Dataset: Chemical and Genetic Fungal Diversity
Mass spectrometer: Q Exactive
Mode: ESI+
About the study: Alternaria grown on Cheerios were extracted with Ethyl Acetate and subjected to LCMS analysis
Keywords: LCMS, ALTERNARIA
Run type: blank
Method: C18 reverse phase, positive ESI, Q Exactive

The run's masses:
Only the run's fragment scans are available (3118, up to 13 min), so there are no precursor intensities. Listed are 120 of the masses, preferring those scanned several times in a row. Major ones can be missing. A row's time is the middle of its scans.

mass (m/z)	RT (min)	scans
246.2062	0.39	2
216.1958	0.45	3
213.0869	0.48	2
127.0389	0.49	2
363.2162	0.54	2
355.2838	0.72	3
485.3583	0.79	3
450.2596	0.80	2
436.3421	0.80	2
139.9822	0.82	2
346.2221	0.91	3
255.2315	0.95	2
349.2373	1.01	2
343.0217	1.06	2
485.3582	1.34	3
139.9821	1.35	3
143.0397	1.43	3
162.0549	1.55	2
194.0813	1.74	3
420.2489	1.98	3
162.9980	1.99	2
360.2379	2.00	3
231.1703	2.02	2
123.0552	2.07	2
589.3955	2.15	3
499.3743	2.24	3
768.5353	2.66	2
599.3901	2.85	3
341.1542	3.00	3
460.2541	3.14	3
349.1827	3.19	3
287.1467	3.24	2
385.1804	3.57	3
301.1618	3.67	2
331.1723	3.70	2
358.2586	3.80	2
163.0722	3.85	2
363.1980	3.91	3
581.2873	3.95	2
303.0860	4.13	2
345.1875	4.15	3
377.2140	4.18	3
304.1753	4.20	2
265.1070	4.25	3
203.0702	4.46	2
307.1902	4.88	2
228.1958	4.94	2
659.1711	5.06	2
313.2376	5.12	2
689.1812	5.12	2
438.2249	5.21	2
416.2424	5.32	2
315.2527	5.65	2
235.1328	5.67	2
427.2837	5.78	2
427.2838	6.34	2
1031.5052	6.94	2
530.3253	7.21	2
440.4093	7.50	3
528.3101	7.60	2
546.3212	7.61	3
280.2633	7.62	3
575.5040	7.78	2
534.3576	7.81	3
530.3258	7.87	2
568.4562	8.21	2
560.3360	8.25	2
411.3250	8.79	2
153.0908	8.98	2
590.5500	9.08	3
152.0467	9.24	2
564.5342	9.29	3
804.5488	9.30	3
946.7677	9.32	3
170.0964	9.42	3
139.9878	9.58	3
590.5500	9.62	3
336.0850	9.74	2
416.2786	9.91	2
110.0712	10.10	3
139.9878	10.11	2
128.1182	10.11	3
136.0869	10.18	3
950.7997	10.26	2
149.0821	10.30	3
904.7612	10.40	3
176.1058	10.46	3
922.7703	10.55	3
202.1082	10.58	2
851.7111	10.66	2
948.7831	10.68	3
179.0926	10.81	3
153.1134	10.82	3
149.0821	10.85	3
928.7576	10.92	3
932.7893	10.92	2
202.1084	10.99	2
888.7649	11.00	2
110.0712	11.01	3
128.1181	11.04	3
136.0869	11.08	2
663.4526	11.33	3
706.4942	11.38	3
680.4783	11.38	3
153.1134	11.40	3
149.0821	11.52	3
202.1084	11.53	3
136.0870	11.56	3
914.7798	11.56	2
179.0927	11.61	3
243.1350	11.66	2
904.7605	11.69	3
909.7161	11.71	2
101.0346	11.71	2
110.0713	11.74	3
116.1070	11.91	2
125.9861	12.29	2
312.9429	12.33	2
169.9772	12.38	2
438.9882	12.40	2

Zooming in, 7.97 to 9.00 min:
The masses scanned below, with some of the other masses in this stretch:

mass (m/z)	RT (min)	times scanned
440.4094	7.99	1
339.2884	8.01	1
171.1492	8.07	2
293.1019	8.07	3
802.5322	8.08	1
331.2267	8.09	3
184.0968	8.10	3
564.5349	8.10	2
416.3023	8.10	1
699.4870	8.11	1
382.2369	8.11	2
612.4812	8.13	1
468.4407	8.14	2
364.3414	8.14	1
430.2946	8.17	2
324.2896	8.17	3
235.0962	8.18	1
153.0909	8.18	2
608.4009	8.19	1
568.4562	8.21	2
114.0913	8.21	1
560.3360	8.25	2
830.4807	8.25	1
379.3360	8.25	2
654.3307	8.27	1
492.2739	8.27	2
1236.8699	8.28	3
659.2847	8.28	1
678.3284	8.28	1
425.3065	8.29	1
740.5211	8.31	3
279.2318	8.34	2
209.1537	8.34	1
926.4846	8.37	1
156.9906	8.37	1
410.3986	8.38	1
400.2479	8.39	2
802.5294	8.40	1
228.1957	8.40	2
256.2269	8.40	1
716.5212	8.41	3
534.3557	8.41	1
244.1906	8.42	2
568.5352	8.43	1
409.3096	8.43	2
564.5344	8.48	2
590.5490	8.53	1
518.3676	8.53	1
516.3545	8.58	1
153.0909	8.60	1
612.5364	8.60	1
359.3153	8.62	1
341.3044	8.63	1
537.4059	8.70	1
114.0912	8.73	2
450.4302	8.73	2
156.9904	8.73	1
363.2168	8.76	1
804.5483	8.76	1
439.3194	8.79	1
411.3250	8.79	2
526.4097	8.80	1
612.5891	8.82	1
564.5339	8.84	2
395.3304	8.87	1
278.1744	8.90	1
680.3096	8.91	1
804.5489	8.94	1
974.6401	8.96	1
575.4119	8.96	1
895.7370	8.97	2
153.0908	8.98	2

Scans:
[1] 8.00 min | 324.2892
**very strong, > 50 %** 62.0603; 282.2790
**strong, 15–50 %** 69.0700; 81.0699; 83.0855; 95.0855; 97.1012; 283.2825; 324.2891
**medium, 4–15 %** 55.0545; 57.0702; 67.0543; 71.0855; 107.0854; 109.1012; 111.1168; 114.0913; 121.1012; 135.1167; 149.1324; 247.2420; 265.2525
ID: Lipid: NAE 18:2 (C20H37NO2, [M+H]+).
Peak formulas, by exact mass: 324.2891 = C20H38NO2+ (precursor) | 282.2790 = C18H36NO+ loss of C2H2O | 265.2525 = C18H33O+ loss of C2H5NO | 247.2420 = C18H31+ loss of C2H7NO2 | 149.1324 = C11H17+ loss of C9H21NO2 | 135.1167 = C10H15+ loss of C10H23NO2 | 121.1012 = C9H13+ | 114.0913 = C6H12NO+ | 111.1168 = C8H15+ | 109.1012 = C8H13+ | 107.0854 = C8H11+ | 97.1012 = C7H13+ | 95.0855 = C7H11+ | 83.0855 = C6H11+ | 81.0699 = C6H9+ | 71.0855 = C5H11+ | 69.0700 = C5H9+ | 67.0543 = C5H7+ | 62.0603 = C2H8NO+ | 57.0702 = C4H9+ | 55.0545 = C4H7+

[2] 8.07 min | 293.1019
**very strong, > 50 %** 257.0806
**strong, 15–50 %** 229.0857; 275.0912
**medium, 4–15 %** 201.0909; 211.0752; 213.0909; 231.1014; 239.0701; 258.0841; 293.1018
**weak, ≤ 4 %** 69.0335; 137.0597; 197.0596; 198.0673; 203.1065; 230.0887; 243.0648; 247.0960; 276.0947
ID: C15H16O6, seen as [M+H]+. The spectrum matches Altenuene, COc1cc(O)c2c(c1)C1=CC(O)C(O)CC1(C)OC2=O (MSI level 2). Compound class: Organoheterocyclic compounds > Benzopyrans.
Peak formulas, by exact mass: 293.1018 = C15H17O6+ (precursor) | 275.0912 = C15H15O5+ loss of H2O | 257.0806 = C15H13O4+ loss of 2 H2O | 247.0960 = C14H15O4+ loss of CH2O2 | 239.0701 = C15H11O3+ loss of 3 H2O | 231.1014 = C14H15O3+ loss of CH2O3 | 229.0857 = C14H13O3+ loss of CH2O2 + H2O | 213.0909 = C14H13O2+ loss of CH4O4 | 211.0752 = C14H11O2+ | 203.1065 = C13H15O2+ loss of C2H2O4 | 201.0909 = C13H13O2+ loss of C2H4O4 | 197.0596 = C13H9O2+

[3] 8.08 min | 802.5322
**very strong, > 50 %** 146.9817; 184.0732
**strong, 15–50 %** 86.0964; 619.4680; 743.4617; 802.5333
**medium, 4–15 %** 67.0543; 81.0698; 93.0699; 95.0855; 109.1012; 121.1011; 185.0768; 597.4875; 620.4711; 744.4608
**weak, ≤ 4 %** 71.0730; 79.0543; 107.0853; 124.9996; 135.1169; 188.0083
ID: The ion is C44H78NNaO8P+. (p = 0.97). Class: Glycerophospholipids.
Peak formulas, by exact mass: 802.5333 = C44H78NNaO8P+ (precursor) | 743.4617 = C41H69NaO8P+ loss of C3H9N | 597.4875 = C39H65O4+ | 146.9817 = C2H5NaO4P+ | 121.1011 = C9H13+ | 109.1012 = C8H13+ | 95.0855 = C7H11+ | 93.0699 = C7H9+ | 86.0964 = C5H12N+ | 81.0698 = C6H9+ | 67.0543 = C5H7+

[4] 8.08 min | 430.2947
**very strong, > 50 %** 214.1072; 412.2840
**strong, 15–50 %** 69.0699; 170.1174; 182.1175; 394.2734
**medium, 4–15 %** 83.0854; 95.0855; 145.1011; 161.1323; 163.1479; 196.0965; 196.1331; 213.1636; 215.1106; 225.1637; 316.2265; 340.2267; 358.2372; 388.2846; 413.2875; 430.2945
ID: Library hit: C1(C)CC(C)C2C(C=CC(C3(C)OC3C)C2C(=O)c2c(O)c(C(C)CC)n(C)c2O)C1; C26H39NO4; [M+H]+. Regioisomers cannot be ruled out by MS2.
Peak formulas, by exact mass: 430.2945 = C26H40NO4+ (precursor) | 412.2840 = C26H38NO3+ loss of H2O | 394.2734 = C26H36NO2+ loss of 2 H2O | 388.2846 = C24H38NO3+ loss of C2H2O | 358.2372 = C22H32NO3+ loss of C4H8O | 340.2267 = C22H30NO2+ loss of C4H10O2 | 316.2265 = C20H30NO2+ loss of C6H10O2 | 225.1637 = C17H21+ | 214.1072 = C10H16NO4+ | 213.1636 = C16H21+ | 196.1331 = C11H18NO2+ | 196.0965 = C10H14NO3+ | 182.1175 = C10H16NO2+ | 170.1174 = C9H16NO2+ | 163.1479 = C12H19+ | 161.1323 = C12H17+ | 145.1011 = C11H13+ | 95.0855 = C7H11+ | 69.0699 = C5H9+

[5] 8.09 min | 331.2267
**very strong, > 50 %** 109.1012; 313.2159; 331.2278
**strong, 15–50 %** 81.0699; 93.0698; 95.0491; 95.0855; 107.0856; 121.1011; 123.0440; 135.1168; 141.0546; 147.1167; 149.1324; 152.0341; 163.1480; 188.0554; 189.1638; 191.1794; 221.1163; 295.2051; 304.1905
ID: The ion is C21H31O3+. (p = 1.00). Class: Prenol lipids.
Peak formulas, by exact mass: 331.2278 = C21H31O3+ (precursor) | 313.2159 = C21H29O2+ loss of H2O | 295.2051 = C21H27O+ loss of 2 H2O | 221.1163 = C13H17O3+ loss of C8H14 | 191.1794 = C14H23+ loss of C7H8O3 | 189.1638 = C14H21+ loss of C7H10O3 | 163.1480 = C12H19+ loss of C9H12O3 | 149.1324 = C11H17+ loss of C10H14O3 | 147.1167 = C11H15+ loss of C10H16O3 | 141.0546 = C7H9O3+ loss of C14H22 | 135.1168 = C10H15+ loss of C11H16O3 | 123.0440 = C7H7O2+ | 121.1011 = C9H13+ | 109.1012 = C8H13+ | 107.0856 = C8H11+ | 95.0855 = C7H11+ | 95.0491 = C6H7O+ | 93.0698 = C7H9+ | 81.0699 = C6H9+

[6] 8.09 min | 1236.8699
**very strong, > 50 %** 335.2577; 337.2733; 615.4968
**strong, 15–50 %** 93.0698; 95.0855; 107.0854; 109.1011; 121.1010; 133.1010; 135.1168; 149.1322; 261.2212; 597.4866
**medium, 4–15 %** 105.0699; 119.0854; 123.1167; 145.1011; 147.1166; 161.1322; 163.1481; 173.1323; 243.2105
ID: By mass alone: 173.1323 C13H17+, 163.1481 C12H19+, 161.1322 C12H17+, 149.1322 C11H17+, 147.1166 C11H15+, 145.1011 C11H13+, 135.1168 C10H15+, 133.1010 C10H13+, 123.1167 C9H15+, 121.1010 C9H13+, 119.0854 C9H11+, 109.1011 C8H13+, 107.0854 C8H11+, 105.0699 C8H9+, 95.0855 C7H11+, 93.0698 C7H9+. No confident formula. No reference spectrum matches.

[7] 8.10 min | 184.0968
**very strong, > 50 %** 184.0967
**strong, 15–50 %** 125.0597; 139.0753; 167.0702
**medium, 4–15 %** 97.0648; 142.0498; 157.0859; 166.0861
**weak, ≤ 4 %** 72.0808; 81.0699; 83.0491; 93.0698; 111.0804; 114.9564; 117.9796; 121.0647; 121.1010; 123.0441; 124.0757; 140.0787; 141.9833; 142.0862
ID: Likely formula C9H13NO3 ([M+H]+, ion C9H14NO3+). (p = 0.92).
Peak formulas, by exact mass: 184.0967 = C9H14NO3+ (precursor) | 167.0702 = C9H11O3+ loss of NH3 | 166.0861 = C9H12NO2+ loss of H2O | 157.0859 = C8H13O3+ loss of HCN | 142.0862 = C7H12NO2+ loss of C2H2O | 142.0498 = C6H8NO3+ loss of C3H6 | 139.0753 = C8H11O2+ loss of CH3NO | 125.0597 = C7H9O2+ loss of C2H5NO | 124.0757 = C7H10NO+ loss of C2H4O2 | 123.0441 = C7H7O2+ loss of C2H7NO | 121.0647 = C8H9O+ loss of CH5NO2 | 111.0804 = C7H11O+ loss of C2H3NO2 | 97.0648 = C6H9O+ loss of C3H5NO2 | 93.0698 = C7H9+ loss of C2H5NO3 | 83.0491 = C5H7O+ loss of C4H7NO2 | 81.0699 = C6H9+ loss of C3H5NO3 | 72.0808 = C4H10N+ loss of C5H4O3
Structure candidates for C9H13NO3 [M+H]+, most likely first: 3-Aipta, CC(=O)C1=C(O)C(C(C)C)NC1=O (15%) | something else (85%)

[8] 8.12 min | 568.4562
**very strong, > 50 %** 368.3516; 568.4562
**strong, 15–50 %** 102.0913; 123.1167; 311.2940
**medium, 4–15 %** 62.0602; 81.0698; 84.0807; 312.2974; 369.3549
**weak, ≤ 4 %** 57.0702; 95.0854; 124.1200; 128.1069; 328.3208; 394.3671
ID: Likely formula C33H61NO6 ([M+H]+, ion C33H62NO6+). (p = 0.97). Class: Fatty Acyls.
Peak formulas, by exact mass: 568.4562 = C33H62NO6+ (precursor) | 368.3516 = C23H46NO2+ | 311.2940 = C20H39O2+ | 123.1167 = C9H15+ | 102.0913 = C5H12NO+ | 84.0807 = C5H10N+ | 81.0698 = C6H9+ | 62.0602 = C2H8NO+
Structure candidates for C33H61NO6 [M+H]+, most likely first: CCCCCCCCCCCCCCCCCC(=O)OCCN1C(C)(C)CC(OC(=O)CCC(=O)O)CC1(C)C (in silico) (22%) | something else (78%)

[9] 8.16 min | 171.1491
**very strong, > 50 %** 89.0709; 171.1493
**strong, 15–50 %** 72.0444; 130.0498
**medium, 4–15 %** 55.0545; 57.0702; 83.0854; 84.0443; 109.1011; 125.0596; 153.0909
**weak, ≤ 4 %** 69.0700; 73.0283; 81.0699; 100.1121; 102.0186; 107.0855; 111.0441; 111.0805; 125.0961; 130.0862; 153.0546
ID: Likely formula C9H18N2O ([M+H]+, ion C9H19N2O+). (p = 0.94).
Peak formulas, by exact mass: 171.1493 = C9H19N2O+ (precursor) | 125.0961 = C8H13O+ loss of CH6N2 | 111.0805 = C7H11O+ loss of C2H8N2 | 109.1011 = C8H13+ loss of CH6N2O | 107.0855 = C8H11+ | 100.1121 = C6H14N+ loss of C3H5NO | 89.0709 = C3H9N2O+ loss of C6H10 | 84.0443 = C4H6NO+ loss of C5H13N | 83.0854 = C6H11+ loss of C3H8N2O | 81.0699 = C6H9+ loss of C3H10N2O | 72.0444 = C3H6NO+ loss of C6H13N | 57.0702 = C4H9+ loss of C5H10N2O | 55.0545 = C4H7+ loss of C5H12N2O
Structure candidates for C9H18N2O [M+H]+, most likely first: 3-Cyclohexyl-1,1-dimethylurea, CN(C)C(=O)NC1CCCCC1 (14%) | something else (86%)

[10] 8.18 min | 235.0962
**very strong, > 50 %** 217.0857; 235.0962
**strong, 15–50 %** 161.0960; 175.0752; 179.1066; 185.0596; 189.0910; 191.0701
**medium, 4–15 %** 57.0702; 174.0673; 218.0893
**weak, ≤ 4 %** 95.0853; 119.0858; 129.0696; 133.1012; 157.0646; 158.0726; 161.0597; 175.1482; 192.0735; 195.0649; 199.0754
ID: Likely formula C13H14O4 ([M+H]+, ion C13H15O4+). (p = 0.84).
Peak formulas, by exact mass: 235.0962 = C13H15O4+ (precursor) | 217.0857 = C13H13O3+ loss of H2O | 191.0701 = C11H11O3+ loss of C2H4O | 189.0910 = C12H13O2+ loss of CH2O2 | 185.0596 = C12H9O2+ | 179.1066 = C11H15O2+ loss of C2O2 | 175.0752 = C11H11O2+ loss of C2H4O2 | 174.0673 = C11H10O2+• | 161.0960 = C11H13O+ loss of C2H2O3 | 57.0702 = C4H9+ loss of C9H6O4

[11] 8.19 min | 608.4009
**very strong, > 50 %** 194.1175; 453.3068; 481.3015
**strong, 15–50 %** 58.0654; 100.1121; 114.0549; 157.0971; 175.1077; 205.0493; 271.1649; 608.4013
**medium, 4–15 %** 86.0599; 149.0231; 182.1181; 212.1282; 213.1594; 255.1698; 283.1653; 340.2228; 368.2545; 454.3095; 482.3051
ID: Likely formula C31H53N5O7 ([M+H]+, ion C31H54N5O7+). (p = 1.00). Class: Peptidomimetics.
Peak formulas, by exact mass: 608.4013 = C31H54N5O7+ (precursor) | 481.3015 = C24H41N4O6+ loss of C7H13NO | 453.3068 = C23H41N4O5+ loss of C8H13NO2 | 368.2545 = C19H34N3O4+ | 340.2228 = C17H30N3O4+ | 283.1653 = C14H23N2O4+ | 271.1649 = C13H23N2O4+ | 255.1698 = C13H23N2O3+ | 213.1594 = C11H21N2O2+ | 212.1282 = C11H18NO3+ | 205.0493 = C11H9O4+ | 194.1175 = C11H16NO2+ | 182.1181 = C10H16NO2+ | 175.1077 = C7H15N2O3+ | 157.0971 = C7H13N2O2+ | 149.0231 = C8H5O3+ | 114.0549 = C5H8NO2+ | 100.1121 = C6H14N+ | 86.0599 = C4H8NO+ | 58.0654 = C3H8N+
Structure candidates for C31H53N5O7 [M+H]+, most likely first: CCC(C)C1NC(=O)C2CCCN2C(=O)C(C(C)CC)OC(=O)CCNC(=O)C(C)N(C)C(=O)C(C(C)CC)N(C)C1=O (7%) | CCC(C)C1N=C(O)C2CCCN2C(=O)C(CC(C)C)OC(=O)CCN=C(O)C(C)N(C)C(=O)C(C(C)CC)N(C)C1=O (6%) | something else (87%)

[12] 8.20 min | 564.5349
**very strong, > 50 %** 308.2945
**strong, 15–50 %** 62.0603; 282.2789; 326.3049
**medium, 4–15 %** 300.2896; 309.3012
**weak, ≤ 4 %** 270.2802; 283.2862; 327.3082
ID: Likely formula C36H69NO3 ([M+H]+, ion C36H70NO3+). (p = 0.92). Class: Fatty Acyls.
Peak formulas, by exact mass: 326.3049 = C20H40NO2+ | 308.2945 = C20H38NO+ | 300.2896 = C18H38NO2+ | 282.2789 = C18H36NO+ | 62.0603 = C2H8NO+
Structure candidates for C36H69NO3 [M+H]+, most likely first: N-hexadecanoyl-N-(2-hydroxyethyl)octadec-9-enamide, CCCCCCCCC=CCCCCCCCC(=O)N(CCO)C(=O)CCCCCCCCCCCCCCC (19%) | CCCCCCCCC=CCCCCCCCC(=O)NCCOC(=O)CCCCCCCCCCCCCCC (in silico) (10%) | CCCCCCCCC=CCCCCCCCC(=O)OCCNC(=O)CCCCCCCCCCCCCCC (in silico) (7%) | something else (64%)

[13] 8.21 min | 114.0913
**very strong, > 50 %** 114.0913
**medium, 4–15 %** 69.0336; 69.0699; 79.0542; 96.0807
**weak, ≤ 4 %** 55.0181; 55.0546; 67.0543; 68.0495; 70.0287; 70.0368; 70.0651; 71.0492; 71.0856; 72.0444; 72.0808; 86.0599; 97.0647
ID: The ion is C6H12NO+. (p = 1.00).
Peak formulas, by exact mass: 114.0913 = C6H12NO+ (precursor) | 97.0647 = C6H9O+ loss of NH3 | 96.0807 = C6H10N+ loss of H2O | 86.0599 = C4H8NO+ loss of C2H4 | 79.0542 = C6H7+ loss of H2O + NH3 | 72.0808 = C4H10N+ loss of C2H2O | 72.0444 = C3H6NO+ loss of C3H6 | 71.0856 = C5H11+ loss of HNCO | 71.0492 = C4H7O+ loss of C2H5N | 70.0651 = C4H8N+ loss of C2H4O | 70.0287 = C3H4NO+ loss of C3H8 | 69.0699 = C5H9+ loss of CH3NO | 69.0336 = C4H5O+ loss of C2H7N | 68.0495 = C4H6N+ loss of C2H6O | 67.0543 = C5H7+ loss of CH5NO | 55.0546 = C4H7+ loss of C2H5NO | 55.0181 = C3H3O+ loss of C3H9N

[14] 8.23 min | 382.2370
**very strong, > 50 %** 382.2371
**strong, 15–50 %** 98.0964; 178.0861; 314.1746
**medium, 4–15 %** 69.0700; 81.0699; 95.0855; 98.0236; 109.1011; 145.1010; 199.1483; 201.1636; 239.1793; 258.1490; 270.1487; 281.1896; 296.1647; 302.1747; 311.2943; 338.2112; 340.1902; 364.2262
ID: The ion is C24H32NO3+. (p = 0.99).
Peak formulas, by exact mass: 382.2371 = C24H32NO3+ (precursor) | 364.2262 = C24H30NO2+ loss of H2O | 340.1902 = C21H26NO3+ loss of C3H6 | 338.2112 = C22H28NO2+ loss of C2H4O | 314.1746 = C19H24NO3+ loss of C5H8 | 302.1747 = C18H24NO3+ loss of C6H8 | 296.1647 = C19H22NO2+ loss of C5H10O | 281.1896 = C20H25O+ loss of C4H7NO2 | 270.1487 = C17H20NO2+ loss of C7H12O | 258.1490 = C16H20NO2+ loss of C8H12O | 239.1793 = C18H23+ loss of C6H9NO3 | 201.1636 = C15H21+ loss of C9H11NO3 | 199.1483 = C15H19+ loss of C9H13NO3 | 178.0861 = C10H12NO2+ | 145.1010 = C11H13+ | 109.1011 = C8H13+ | 98.0964 = C6H12N+ | 98.0236 = C4H4NO2+ | 95.0855 = C7H11+ | 81.0699 = C6H9+ | 69.0700 = C5H9+
Structure candidates for C24H33NO4 [M+H-H2O]+, most likely first: CC=CC=CC1C=CC2CC(C)CCC2C1(C)C(=O)c1c(O)[nH]c(C(C)O)c1O (11%) | something else (89%)

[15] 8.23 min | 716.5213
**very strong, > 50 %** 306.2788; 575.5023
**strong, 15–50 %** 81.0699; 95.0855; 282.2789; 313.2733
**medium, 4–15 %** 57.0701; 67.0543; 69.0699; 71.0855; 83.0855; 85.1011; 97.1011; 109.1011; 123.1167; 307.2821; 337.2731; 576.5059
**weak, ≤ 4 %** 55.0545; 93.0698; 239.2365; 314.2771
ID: Level 3: PE 34:2 | C39H74NO8P | [M+H]+.
Peak formulas, by exact mass: 575.5023 = C37H67O4+ loss of C2H8NO4P | 337.2731 = C21H37O3+ | 313.2733 = C19H37O3+ | 306.2788 = C20H36NO+ | 282.2789 = C18H36NO+ | 123.1167 = C9H15+ | 109.1011 = C8H13+ | 97.1011 = C7H13+ | 95.0855 = C7H11+ | 85.1011 = C6H13+ | 83.0855 = C6H11+ | 81.0699 = C6H9+ | 71.0855 = C5H11+ | 69.0699 = C5H9+ | 67.0543 = C5H7+ | 57.0701 = C4H9+

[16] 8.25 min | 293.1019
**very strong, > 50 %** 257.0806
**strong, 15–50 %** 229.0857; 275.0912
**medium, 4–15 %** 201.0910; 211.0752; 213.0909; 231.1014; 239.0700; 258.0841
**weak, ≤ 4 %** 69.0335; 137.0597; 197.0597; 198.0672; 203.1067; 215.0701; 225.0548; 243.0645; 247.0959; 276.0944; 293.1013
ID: Altenuene, C15H16O6, [M+H]+, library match (level 2). SMILES COc1cc(O)c2c(c1)C1=CC(O)C(O)CC1(C)OC2=O. Class: Organoheterocyclic compounds / Benzopyrans.
Peak formulas, by exact mass: 293.1013 = C15H17O6+ (precursor) | 275.0912 = C15H15O5+ loss of H2O | 257.0806 = C15H13O4+ loss of 2 H2O | 239.0700 = C15H11O3+ loss of 3 H2O | 231.1014 = C14H15O3+ loss of CH2O3 | 229.0857 = C14H13O3+ loss of CH2O2 + H2O | 225.0548 = C14H9O3+ | 215.0701 = C13H11O3+ loss of C2H6O3 | 213.0909 = C14H13O2+ loss of CH4O4 | 211.0752 = C14H11O2+ | 203.1067 = C13H15O2+ loss of C2H2O4 | 201.0910 = C13H13O2+ loss of C2H4O4 | 197.0597 = C13H9O2+ | 69.0335 = C4H5O+

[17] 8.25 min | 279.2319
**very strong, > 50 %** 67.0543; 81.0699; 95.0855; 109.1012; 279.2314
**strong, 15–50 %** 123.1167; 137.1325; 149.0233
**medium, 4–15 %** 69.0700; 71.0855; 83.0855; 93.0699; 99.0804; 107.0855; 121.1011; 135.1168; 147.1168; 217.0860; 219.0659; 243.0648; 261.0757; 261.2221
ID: The ion is C18H31O2+. (p = 1.00).
Peak formulas, by exact mass: 279.2314 = C18H31O2+ (precursor) | 261.2221 = C18H29O+ loss of H2O | 147.1168 = C11H15+ loss of C7H16O2 | 137.1325 = C10H17+ loss of C8H14O2 | 135.1168 = C10H15+ loss of C8H16O2 | 123.1167 = C9H15+ loss of C9H16O2 | 121.1011 = C9H13+ loss of C9H18O2 | 109.1012 = C8H13+ loss of C10H18O2 | 107.0855 = C8H11+ loss of C10H20O2 | 99.0804 = C6H11O+ loss of C12H20O | 95.0855 = C7H11+ loss of C11H20O2 | 93.0699 = C7H9+ loss of C11H22O2 | 83.0855 = C6H11+ loss of C12H20O2 | 81.0699 = C6H9+ loss of C12H22O2 | 71.0855 = C5H11+ | 69.0700 = C5H9+ | 67.0543 = C5H7+

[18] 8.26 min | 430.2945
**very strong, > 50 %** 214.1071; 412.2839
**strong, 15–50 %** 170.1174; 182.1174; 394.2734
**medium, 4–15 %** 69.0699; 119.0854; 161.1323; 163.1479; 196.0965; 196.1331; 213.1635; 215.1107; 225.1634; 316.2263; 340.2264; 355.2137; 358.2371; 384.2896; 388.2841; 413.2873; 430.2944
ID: C26H39NO4, [M+H]+, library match (level 2). SMILES C(=O)(c1c(O)c(C(C)CC)n(C)c1O)C1C2C(C)CC(C)CC2C=CC1C1(C)OC1C.
Peak formulas, by exact mass: 430.2944 = C26H40NO4+ (precursor) | 412.2839 = C26H38NO3+ loss of H2O | 394.2734 = C26H36NO2+ loss of 2 H2O | 388.2841 = C24H38NO3+ loss of C2H2O | 384.2896 = C25H38NO2+ loss of CH2O2 | 358.2371 = C22H32NO3+ loss of C4H8O | 340.2264 = C22H30NO2+ loss of C4H10O2 | 316.2263 = C20H30NO2+ loss of C6H10O2 | 225.1634 = C17H21+ | 214.1071 = C10H16NO4+ | 213.1635 = C16H21+ | 196.1331 = C11H18NO2+ | 196.0965 = C10H14NO3+ | 182.1174 = C10H16NO2+ | 170.1174 = C9H16NO2+ | 163.1479 = C12H19+ | 161.1323 = C12H17+ | 119.0854 = C9H11+ | 69.0699 = C5H9+

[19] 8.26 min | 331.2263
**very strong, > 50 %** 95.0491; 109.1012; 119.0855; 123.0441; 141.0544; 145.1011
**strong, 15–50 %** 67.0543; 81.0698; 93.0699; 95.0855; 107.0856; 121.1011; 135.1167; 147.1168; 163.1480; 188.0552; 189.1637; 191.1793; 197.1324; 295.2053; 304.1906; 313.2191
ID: The ion is C21H31O3+. (p = 1.00). Class: Prenol lipids.
Peak formulas, by exact mass: 295.2053 = C21H27O+ loss of 2 H2O | 197.1324 = C15H17+ loss of C6H14O3 | 191.1793 = C14H23+ loss of C7H8O3 | 189.1637 = C14H21+ loss of C7H10O3 | 163.1480 = C12H19+ loss of C9H12O3 | 147.1168 = C11H15+ loss of C10H16O3 | 145.1011 = C11H13+ loss of C10H18O3 | 141.0544 = C7H9O3+ loss of C14H22 | 135.1167 = C10H15+ loss of C11H16O3 | 123.0441 = C7H7O2+ | 121.1011 = C9H13+ | 119.0855 = C9H11+ | 109.1012 = C8H13+ | 107.0856 = C8H11+ | 95.0855 = C7H11+ | 95.0491 = C6H7O+ | 93.0699 = C7H9+ | 81.0698 = C6H9+ | 67.0543 = C5H7+

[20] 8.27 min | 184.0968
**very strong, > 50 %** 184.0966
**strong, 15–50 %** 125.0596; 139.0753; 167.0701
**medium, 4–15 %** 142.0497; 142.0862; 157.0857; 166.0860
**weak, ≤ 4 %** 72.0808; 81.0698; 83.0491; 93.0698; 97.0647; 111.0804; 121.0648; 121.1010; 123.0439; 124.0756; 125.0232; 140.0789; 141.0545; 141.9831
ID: The ion is C9H14NO3+. Possibly formed in the source. (p = 1.00).
Peak formulas, by exact mass: 184.0966 = C9H14NO3+ (precursor) | 167.0701 = C9H11O3+ loss of NH3 | 166.0860 = C9H12NO2+ loss of H2O | 157.0857 = C8H13O3+ loss of HCN | 142.0862 = C7H12NO2+ loss of C2H2O | 142.0497 = C6H8NO3+ loss of C3H6 | 139.0753 = C8H11O2+ loss of CH3NO | 125.0596 = C7H9O2+ loss of C2H5NO | 124.0756 = C7H10NO+ loss of C2H4O2 | 121.0648 = C8H9O+ loss of CH5NO2 | 111.0804 = C7H11O+ loss of C2H3NO2 | 97.0647 = C6H9O+ loss of C3H5NO2 | 93.0698 = C7H9+ loss of C2H5NO3 | 83.0491 = C5H7O+ loss of C4H7NO2 | 81.0698 = C6H9+ loss of C3H5NO3 | 72.0808 = C4H10N+ loss of C5H4O3

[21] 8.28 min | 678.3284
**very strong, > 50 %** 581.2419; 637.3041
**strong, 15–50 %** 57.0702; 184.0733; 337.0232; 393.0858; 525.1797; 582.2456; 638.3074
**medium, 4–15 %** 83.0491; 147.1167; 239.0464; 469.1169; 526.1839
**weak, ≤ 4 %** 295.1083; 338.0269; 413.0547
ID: By mass alone: 147.1167 C11H15+, 83.0491 C5H7O+, 57.0702 C4H9+. No confident formula. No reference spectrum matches.

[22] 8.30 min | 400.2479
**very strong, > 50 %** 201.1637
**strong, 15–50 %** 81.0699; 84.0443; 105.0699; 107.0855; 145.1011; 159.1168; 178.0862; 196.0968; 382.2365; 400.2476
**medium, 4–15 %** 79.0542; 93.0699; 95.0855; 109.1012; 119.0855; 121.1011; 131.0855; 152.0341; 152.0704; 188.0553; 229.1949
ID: Formula C24H33NO4, ion [M+H]+. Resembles Altersetin (CC=CC=CC1C=CC2CC(C)CCC2C1(C)C(O)=C1C(=O)C(C(C)O)N=C1O) but not peak for peak; possibly an isomer. The spectrum does not separate it from CC=CC=CC1C=CC2CC(C)CCC2C1(C)C(=O)c1c(O)[nH]c(C(C)O)c1O. Belongs to Organoheterocyclic compounds / Pyrrolines.
Peak formulas, by exact mass: 400.2476 = C24H34NO4+ (precursor) | 382.2365 = C24H32NO3+ loss of H2O | 201.1637 = C15H21+ loss of C9H13NO4 | 196.0968 = C10H14NO3+ | 178.0862 = C10H12NO2+ | 159.1168 = C12H15+ | 152.0704 = C8H10NO2+ | 152.0341 = C7H6NO3+ | 145.1011 = C11H13+ | 131.0855 = C10H11+ | 121.1011 = C9H13+ | 119.0855 = C9H11+ | 109.1012 = C8H13+ | 107.0855 = C8H11+ | 105.0699 = C8H9+ | 95.0855 = C7H11+ | 93.0699 = C7H9+ | 84.0443 = C4H6NO+ | 81.0699 = C6H9+ | 79.0542 = C6H7+

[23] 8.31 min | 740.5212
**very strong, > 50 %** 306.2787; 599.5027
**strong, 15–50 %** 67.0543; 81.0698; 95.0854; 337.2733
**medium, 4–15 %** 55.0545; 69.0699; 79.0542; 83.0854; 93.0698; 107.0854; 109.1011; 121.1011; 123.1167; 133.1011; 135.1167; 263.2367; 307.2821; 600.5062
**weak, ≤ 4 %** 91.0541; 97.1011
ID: Fragments are those of a phosphatidylethanolamine. Mass fits PE 36:4, C41H74NO8P, as [M+H]+.
Peak formulas, by exact mass: 599.5027 = C39H67O4+ loss of C2H8NO4P | 337.2733 = C21H37O3+ | 306.2787 = C20H36NO+ | 263.2367 = C18H31O+ | 135.1167 = C10H15+ | 133.1011 = C10H13+ | 123.1167 = C9H15+ | 121.1011 = C9H13+ | 109.1011 = C8H13+ | 107.0854 = C8H11+ | 95.0854 = C7H11+ | 93.0698 = C7H9+ | 83.0854 = C6H11+ | 81.0698 = C6H9+ | 79.0542 = C6H7+ | 69.0699 = C5H9+ | 67.0543 = C5H7+ | 55.0545 = C4H7+

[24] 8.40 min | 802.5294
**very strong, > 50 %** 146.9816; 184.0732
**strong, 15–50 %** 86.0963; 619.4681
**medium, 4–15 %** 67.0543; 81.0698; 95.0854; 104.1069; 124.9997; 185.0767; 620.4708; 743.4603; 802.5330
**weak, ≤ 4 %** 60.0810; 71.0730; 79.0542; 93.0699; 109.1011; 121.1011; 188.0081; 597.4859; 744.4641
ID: By mass alone: 104.1069 C5H14NO+, 95.0854 C7H11+, 86.0963 C5H12N+, 81.0698 C6H9+. No confident formula. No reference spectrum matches.

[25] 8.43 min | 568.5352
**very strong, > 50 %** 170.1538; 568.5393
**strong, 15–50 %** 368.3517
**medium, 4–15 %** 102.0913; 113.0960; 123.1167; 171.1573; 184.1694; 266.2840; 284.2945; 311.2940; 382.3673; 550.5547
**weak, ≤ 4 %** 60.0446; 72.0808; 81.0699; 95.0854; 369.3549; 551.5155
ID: By mass alone: 170.1538 C10H20NO+, 123.1167 C9H15+, 102.0913 C5H12NO+. No confident formula. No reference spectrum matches.

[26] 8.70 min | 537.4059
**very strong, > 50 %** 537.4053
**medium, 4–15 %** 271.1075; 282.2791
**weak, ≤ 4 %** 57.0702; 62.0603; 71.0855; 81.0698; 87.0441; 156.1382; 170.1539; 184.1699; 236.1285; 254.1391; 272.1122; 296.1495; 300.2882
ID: By mass alone: 170.1539 C10H20NO+, 156.1382 C9H18NO+, 87.0441 C4H7O2+, 81.0698 C6H9+, 71.0855 C5H11+, 62.0603 C2H8NO+. No confident formula. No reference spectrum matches.

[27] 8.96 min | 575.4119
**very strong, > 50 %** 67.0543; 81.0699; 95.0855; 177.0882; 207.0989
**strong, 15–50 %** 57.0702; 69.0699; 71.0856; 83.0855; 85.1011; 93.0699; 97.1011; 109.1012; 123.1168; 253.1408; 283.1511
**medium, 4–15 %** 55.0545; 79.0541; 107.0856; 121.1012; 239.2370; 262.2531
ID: By mass alone: 123.1168 C9H15+, 121.1012 C9H13+, 109.1012 C8H13+, 107.0856 C8H11+, 97.1011 C7H13+, 95.0855 C7H11+, 93.0699 C7H9+, 85.1011 C6H13+, 83.0855 C6H11+, 81.0699 C6H9+, 79.0541 C6H7+, 71.0856 C5H11+, 69.0699 C5H9+, 67.0543 C5H7+, 57.0702 C4H9+, 55.0545 C4H7+. No confident formula. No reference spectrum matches.

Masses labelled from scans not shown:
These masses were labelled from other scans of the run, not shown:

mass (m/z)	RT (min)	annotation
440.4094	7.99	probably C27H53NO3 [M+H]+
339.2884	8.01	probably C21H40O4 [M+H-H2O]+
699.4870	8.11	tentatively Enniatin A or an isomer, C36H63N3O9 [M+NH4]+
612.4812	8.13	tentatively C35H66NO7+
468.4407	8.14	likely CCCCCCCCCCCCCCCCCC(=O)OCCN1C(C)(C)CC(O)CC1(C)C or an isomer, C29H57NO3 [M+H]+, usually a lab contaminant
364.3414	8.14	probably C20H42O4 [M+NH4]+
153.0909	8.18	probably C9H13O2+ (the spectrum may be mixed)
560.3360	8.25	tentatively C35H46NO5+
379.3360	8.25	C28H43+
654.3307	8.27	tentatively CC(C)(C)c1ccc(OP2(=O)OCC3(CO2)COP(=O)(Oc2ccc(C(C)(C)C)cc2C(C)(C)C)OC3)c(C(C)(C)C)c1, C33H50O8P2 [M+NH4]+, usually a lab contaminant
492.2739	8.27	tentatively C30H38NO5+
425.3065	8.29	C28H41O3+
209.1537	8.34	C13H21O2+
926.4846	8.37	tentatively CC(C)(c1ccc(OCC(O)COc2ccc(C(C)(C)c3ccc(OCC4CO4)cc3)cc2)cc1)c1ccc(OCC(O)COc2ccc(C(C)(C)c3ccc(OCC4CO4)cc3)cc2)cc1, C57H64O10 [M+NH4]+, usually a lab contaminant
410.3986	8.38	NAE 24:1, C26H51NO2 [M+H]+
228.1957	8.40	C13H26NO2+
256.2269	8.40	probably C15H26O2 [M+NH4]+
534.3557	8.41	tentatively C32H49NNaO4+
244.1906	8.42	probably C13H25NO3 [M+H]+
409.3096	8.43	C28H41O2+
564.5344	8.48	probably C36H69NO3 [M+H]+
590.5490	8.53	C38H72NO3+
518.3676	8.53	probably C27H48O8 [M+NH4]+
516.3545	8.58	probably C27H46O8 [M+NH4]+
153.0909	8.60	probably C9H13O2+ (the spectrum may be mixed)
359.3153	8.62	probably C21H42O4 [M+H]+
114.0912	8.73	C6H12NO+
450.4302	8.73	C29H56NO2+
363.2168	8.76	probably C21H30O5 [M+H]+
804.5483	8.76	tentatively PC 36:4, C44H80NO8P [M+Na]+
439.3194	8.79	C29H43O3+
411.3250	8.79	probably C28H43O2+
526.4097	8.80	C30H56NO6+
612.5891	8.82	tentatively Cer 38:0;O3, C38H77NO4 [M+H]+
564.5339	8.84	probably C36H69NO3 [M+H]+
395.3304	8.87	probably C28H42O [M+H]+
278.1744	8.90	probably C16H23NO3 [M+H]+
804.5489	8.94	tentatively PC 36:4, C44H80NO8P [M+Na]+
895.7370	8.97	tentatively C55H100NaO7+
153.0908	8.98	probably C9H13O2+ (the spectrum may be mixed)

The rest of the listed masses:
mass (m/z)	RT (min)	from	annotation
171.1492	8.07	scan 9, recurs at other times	probably C9H18N2O [M+H]+ (perhaps background, or a peak's tail)
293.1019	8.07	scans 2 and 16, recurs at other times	putatively Altenuene, C15H16O6 [M+H]+ (perhaps background, or a peak's tail)
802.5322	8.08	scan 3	C44H78NNaO8P+
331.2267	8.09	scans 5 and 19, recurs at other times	C21H31O3+ (perhaps background, or a peak's tail)
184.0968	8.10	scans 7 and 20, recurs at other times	probably C9H13NO3 [M+H]+ (perhaps background, or a peak's tail)
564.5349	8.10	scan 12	probably C36H69NO3 [M+H]+
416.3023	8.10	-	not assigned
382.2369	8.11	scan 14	C24H32NO3+
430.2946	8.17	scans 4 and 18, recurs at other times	putatively CCC(C)c1c(O)c(C(=O)C2C3C(C)CC(C)CC3C=CC2C2(C)OC2C)c(O)n1C, C26H39NO4 [M+H]+ (perhaps background, or a peak's tail)
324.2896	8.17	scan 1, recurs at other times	NAE 18:2, C20H37NO2 [M+H]+ (perhaps background, or a peak's tail)
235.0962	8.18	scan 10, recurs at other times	probably C13H14O4 [M+H]+ (perhaps background, or a peak's tail)
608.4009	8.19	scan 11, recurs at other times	probably C31H53N5O7 [M+H]+ (perhaps background, or a peak's tail)
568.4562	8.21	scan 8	probably C33H61NO6 [M+H]+
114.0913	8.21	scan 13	C6H12NO+
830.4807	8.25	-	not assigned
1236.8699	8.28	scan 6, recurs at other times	not assigned (perhaps background, or a peak's tail)
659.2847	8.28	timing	probably [M+Na]+ of the molecule that gives 654.3307 (C33H50O8P2), usually a lab contaminant
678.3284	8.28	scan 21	not assigned
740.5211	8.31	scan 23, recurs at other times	PE 36:4, C41H74NO8P [M+H]+ (perhaps background, or a peak's tail)
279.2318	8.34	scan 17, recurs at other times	C18H31O2+ (perhaps background, or a peak's tail)
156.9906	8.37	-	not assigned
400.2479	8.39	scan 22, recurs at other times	tentatively Altersetin or an isomer, C24H33NO4 [M+H]+ (perhaps background, or a peak's tail)
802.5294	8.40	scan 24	not assigned
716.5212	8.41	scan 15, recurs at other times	PE 34:2, C39H74NO8P [M+H]+ (perhaps background, or a peak's tail)
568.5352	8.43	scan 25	not assigned
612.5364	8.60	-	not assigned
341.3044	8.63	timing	probably [M+H-H2O]+ of the molecule that gives 359.3153 (C21H42O4)
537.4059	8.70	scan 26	not assigned
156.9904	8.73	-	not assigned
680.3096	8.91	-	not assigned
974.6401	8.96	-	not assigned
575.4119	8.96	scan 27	not assigned

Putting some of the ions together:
- At 8.27 min, 2 masses probably come from one molecule, tentatively CC(C)(C)c1ccc(OP2(=O)OCC3(CO2)COP(=O)(Oc2ccc(C(C)(C)C)cc2C(C)(C)C)OC3)c(C(C)(C)C)c1 (C33H50O8P2), usually a lab contaminant: 654.3307 [M+NH4]+ and 659.2847 [M+Na]+.
- At 8.62 min, 2 masses probably come from one molecule, C21H42O4: 359.3153 [M+H]+ and 341.3044 [M+H-H2O]+.